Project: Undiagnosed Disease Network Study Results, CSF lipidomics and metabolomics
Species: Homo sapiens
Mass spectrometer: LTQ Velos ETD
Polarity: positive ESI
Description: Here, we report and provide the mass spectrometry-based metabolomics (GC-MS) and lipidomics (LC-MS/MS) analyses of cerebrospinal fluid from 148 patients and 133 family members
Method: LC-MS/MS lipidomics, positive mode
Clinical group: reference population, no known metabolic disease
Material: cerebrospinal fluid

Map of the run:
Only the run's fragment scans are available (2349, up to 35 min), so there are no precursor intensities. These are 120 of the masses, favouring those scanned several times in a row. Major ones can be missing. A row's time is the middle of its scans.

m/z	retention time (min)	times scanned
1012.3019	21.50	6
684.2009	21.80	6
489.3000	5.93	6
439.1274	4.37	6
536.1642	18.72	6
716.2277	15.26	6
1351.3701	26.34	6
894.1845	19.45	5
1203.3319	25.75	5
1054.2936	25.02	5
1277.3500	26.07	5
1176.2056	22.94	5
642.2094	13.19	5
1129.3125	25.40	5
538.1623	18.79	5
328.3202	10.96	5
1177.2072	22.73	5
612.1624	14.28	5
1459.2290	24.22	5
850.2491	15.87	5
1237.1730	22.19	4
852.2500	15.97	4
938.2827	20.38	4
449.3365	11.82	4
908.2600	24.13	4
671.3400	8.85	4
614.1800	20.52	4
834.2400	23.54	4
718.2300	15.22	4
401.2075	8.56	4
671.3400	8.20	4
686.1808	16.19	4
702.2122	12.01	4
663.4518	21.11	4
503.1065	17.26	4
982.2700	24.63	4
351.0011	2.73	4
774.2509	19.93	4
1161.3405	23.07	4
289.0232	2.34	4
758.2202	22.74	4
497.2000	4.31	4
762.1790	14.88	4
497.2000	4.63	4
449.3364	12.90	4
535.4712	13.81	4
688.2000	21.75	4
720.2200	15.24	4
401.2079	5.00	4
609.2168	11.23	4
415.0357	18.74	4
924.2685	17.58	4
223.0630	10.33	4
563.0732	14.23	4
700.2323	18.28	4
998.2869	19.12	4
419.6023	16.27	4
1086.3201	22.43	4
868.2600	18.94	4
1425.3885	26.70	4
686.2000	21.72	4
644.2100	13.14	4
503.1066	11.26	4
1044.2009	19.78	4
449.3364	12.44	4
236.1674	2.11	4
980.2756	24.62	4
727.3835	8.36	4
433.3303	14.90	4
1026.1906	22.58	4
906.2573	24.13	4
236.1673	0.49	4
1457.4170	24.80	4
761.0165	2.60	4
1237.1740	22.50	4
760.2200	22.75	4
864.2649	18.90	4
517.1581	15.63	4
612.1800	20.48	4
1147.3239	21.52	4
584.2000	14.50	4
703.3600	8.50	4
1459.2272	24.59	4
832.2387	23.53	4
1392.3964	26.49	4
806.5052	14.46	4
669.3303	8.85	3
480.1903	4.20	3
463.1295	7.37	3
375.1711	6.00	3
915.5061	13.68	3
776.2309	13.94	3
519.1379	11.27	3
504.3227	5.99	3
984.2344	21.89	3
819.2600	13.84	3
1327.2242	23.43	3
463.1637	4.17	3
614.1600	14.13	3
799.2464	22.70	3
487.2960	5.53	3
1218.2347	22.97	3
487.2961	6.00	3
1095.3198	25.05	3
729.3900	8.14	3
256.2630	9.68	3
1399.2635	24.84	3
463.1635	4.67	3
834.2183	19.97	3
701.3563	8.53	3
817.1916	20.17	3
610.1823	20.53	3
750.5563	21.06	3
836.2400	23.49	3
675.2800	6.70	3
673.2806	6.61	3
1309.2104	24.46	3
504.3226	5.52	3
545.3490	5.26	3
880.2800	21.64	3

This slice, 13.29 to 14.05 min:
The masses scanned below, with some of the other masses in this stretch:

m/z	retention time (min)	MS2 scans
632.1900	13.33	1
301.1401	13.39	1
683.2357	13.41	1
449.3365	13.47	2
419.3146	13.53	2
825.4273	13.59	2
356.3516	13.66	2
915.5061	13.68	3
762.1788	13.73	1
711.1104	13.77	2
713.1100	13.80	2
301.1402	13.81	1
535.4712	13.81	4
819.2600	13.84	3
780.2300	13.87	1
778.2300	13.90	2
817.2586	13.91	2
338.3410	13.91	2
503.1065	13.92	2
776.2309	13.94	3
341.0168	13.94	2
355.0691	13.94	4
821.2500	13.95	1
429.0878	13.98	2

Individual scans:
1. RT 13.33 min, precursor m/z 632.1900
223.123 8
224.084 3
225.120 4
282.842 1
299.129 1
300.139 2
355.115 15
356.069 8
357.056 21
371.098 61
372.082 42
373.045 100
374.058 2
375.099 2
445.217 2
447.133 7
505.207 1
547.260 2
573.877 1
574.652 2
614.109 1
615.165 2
Reads as siloxane background ion. A better scan would help confirm this. Confidence 0.93.

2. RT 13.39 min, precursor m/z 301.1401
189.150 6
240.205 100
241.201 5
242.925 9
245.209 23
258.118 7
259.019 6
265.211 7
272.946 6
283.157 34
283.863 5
Composition C16H22NaO4+; not identified further. Another ion of the same compound would help confirm this.

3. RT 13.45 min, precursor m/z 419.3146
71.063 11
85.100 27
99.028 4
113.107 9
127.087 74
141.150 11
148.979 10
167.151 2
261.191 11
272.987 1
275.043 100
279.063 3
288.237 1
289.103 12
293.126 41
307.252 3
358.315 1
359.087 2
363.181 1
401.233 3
Best ion formula, uncertain: C26H43O4+. A better scan would help confirm this. Some main peaks are unassigned, so the spectrum may be mixed.

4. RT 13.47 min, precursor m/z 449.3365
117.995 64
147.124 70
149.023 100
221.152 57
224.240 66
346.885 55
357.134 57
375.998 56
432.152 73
Best ion formula, uncertain: C26H45N2O4+. A better scan would help confirm this.

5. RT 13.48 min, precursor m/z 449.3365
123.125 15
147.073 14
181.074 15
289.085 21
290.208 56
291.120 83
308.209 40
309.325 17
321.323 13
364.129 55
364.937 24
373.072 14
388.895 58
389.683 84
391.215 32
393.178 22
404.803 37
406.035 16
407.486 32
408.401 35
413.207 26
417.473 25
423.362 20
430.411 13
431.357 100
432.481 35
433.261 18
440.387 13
Best ion formula, uncertain: C26H45N2O4+. A better scan would help confirm this. Some main peaks are unassigned, so the spectrum may be mixed.

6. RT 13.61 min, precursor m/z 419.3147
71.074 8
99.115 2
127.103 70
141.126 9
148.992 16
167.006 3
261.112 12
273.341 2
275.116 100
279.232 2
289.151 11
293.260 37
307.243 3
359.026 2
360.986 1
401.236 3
Best ion formula, uncertain: C26H43O4+. A better scan would help confirm this. Some main peaks are unassigned, so the spectrum may be mixed.

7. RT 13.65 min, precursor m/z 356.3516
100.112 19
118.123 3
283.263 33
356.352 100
[M+H]+ of C22H45NO2; probably 2-(diethylamino)ethyl hexadecanoate, CCCCCCCCCCCCCCCC(=O)OCCN(CC)CC or a near isomer. Confidence 0.75. Class: Fatty Acyls.
Peak assignments: 100.112 C6H14N+; 118.123 C6H16NO+; 283.263 C18H35O2+ (loss of C4H11N); 356.352 C22H46NO2+ precursor

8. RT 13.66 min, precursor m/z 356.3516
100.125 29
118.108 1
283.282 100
Best ion formula, uncertain: C22H46NO2+.

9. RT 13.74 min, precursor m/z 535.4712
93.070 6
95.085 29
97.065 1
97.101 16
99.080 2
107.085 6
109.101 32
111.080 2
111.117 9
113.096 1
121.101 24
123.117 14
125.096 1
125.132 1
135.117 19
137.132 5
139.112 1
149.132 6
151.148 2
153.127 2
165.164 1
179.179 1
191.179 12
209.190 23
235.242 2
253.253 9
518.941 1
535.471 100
Best ion formula, uncertain: C34H63O4+.
Peak assignments: 93.070 C7H9+; 95.085 C7H11+; 97.065 C6H9O+; 97.101 C7H13+; 99.080 C6H11O+; 107.085 C8H11+; 109.101 C8H13+; 111.080 C7H11O+; 111.117 C8H15+; 121.101 C9H13+; 123.117 C9H15+; 125.096 C8H13O+; 125.132 C9H17+; 135.117 C10H15+; 137.132 C10H17+; 149.132 C11H17+; 151.148 C11H19+; 153.127 C10H17O+; 165.164 C12H21+; 191.179 C14H23+; 209.190 C14H25O+; 235.242 C17H31+; 253.253 C17H33O+; 535.471 C34H63O4+ precursor

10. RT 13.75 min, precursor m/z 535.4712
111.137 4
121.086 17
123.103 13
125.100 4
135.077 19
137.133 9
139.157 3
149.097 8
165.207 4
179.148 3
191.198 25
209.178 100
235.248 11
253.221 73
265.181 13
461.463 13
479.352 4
Composition C34H63O4+; not identified further. A better scan would help confirm this.

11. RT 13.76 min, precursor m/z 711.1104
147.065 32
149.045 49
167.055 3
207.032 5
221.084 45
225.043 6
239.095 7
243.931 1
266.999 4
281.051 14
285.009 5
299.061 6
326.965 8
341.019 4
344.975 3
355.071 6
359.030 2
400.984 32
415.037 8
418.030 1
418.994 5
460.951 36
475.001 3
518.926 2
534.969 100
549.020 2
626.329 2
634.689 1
Reads as siloxane background ion. Confidence 0.95.

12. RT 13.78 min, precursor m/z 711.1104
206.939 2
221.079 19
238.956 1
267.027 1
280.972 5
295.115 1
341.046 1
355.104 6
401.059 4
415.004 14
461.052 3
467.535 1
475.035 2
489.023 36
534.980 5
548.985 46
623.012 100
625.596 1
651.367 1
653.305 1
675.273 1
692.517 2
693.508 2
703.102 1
Reads as siloxane background ion. A better scan would help confirm this. Confidence 0.93.

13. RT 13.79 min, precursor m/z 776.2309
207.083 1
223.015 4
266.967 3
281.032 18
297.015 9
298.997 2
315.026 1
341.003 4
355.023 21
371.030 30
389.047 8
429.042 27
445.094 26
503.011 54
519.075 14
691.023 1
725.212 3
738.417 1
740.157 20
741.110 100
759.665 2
Reads as siloxane background ion. A better scan would help confirm this. Confidence 0.93.

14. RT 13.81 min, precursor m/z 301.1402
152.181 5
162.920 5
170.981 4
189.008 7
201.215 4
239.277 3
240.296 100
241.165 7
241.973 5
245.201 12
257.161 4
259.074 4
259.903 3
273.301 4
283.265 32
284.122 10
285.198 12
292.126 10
Composition C16H22NaO4+; not identified further. Another ion of the same compound would help confirm this.

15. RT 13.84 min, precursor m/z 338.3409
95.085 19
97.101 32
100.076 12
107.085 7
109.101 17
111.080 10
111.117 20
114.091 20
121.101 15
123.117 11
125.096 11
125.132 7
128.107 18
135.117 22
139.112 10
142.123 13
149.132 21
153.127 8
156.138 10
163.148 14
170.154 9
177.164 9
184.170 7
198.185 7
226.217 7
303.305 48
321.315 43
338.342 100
A weak lead: FA 22:1 amide, C22H43NO, [M+H]+. Confidence 0.60.
Peak assignments: 95.085 C7H11+; 97.101 C7H13+; 100.076 C5H10NO+; 107.085 C8H11+; 109.101 C8H13+; 111.080 C7H11O+; 111.117 C8H15+; 114.091 C6H12NO+; 121.101 C9H13+; 123.117 C9H15+; 125.096 C8H13O+; 125.132 C9H17+; 128.107 C7H14NO+; 135.117 C10H15+; 139.112 C9H15O+ (loss of C13H29N); 142.123 C8H16NO+ (loss of C14H28); 149.132 C11H17+; 153.127 C10H17O+ (loss of C12H27N); 156.138 C9H18NO+ (loss of C13H26); 163.148 C12H19+; 170.154 C10H20NO+ (loss of C12H24); 177.164 C13H21+; 184.170 C11H22NO+ (loss of C11H22); 198.185 C12H24NO+ (loss of C10H20); 226.217 C14H28NO+ (loss of C8H16); 303.305 C22H39+ (loss of H2O + NH3); 321.315 C22H41O+ (loss of NH3); 338.342 C22H44NO+ precursor

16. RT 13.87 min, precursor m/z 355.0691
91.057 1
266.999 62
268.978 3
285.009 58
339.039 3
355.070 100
Reads as siloxane background ion. Confidence 0.95.

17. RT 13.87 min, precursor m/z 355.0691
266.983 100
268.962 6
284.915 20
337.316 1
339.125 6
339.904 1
Reads as siloxane background ion. A better scan would help confirm this. Confidence 0.93.

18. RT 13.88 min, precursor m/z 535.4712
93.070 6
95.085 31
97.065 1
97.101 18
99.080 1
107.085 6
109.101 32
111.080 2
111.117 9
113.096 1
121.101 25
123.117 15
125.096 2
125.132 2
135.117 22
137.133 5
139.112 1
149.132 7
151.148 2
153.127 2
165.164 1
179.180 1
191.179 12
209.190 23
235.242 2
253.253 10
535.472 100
Best ion formula, uncertain: C34H63O4+.
Peak assignments: 93.070 C7H9+; 95.085 C7H11+; 97.065 C6H9O+; 97.101 C7H13+; 107.085 C8H11+; 109.101 C8H13+; 111.080 C7H11O+; 111.117 C8H15+; 121.101 C9H13+; 123.117 C9H15+; 125.096 C8H13O+; 125.132 C9H17+; 135.117 C10H15+; 137.133 C10H17+; 149.132 C11H17+; 151.148 C11H19+; 153.127 C10H17O+; 191.179 C14H23+; 209.190 C14H25O+; 235.242 C17H31+; 253.253 C17H33O+; 535.472 C34H63O4+ precursor

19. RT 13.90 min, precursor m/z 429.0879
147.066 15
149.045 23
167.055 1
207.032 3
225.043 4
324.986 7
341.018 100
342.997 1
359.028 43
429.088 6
Reads as siloxane background ion. Confidence 0.95.

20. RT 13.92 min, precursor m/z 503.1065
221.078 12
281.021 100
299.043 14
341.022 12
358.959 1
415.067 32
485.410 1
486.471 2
Reads as siloxane background ion. A better scan would help confirm this. Confidence 0.93.

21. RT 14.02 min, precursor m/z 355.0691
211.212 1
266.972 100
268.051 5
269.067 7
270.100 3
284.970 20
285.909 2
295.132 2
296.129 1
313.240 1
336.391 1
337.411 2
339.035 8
Reads as siloxane background ion. A better scan would help confirm this. Confidence 0.93.

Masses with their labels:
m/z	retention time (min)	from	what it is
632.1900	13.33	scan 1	probably a siloxane background ion
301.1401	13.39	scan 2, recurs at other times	probably C16H22NaO4+ (perhaps background, or a peak's tail)
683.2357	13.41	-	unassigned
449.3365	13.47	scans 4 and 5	tentatively C26H45N2O4+
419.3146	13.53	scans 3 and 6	tentatively C26H43O4+ (the spectrum may be mixed)
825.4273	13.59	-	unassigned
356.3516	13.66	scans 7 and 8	likely 2-(diethylamino)ethyl hexadecanoate or an isomer, C22H45NO2 [M+H]+, usually a lab contaminant
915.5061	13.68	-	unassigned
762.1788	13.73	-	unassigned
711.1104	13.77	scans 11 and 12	probably a siloxane background ion
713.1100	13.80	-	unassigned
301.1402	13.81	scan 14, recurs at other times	probably C16H22NaO4+ (perhaps background, or a peak's tail)
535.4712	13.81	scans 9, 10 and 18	tentatively C34H63O4+
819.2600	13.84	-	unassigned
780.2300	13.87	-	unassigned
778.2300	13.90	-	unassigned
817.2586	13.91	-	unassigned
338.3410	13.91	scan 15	tentatively FA 22:1 amide, C22H43NO [M+H]+, usually a lab contaminant
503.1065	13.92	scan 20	probably a siloxane background ion
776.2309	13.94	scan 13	probably a siloxane background ion
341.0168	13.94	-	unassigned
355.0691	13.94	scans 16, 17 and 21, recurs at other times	probably a siloxane background ion (perhaps background, or a peak's tail)
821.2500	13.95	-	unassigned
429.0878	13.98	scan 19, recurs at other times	probably a siloxane background ion (perhaps background, or a peak's tail)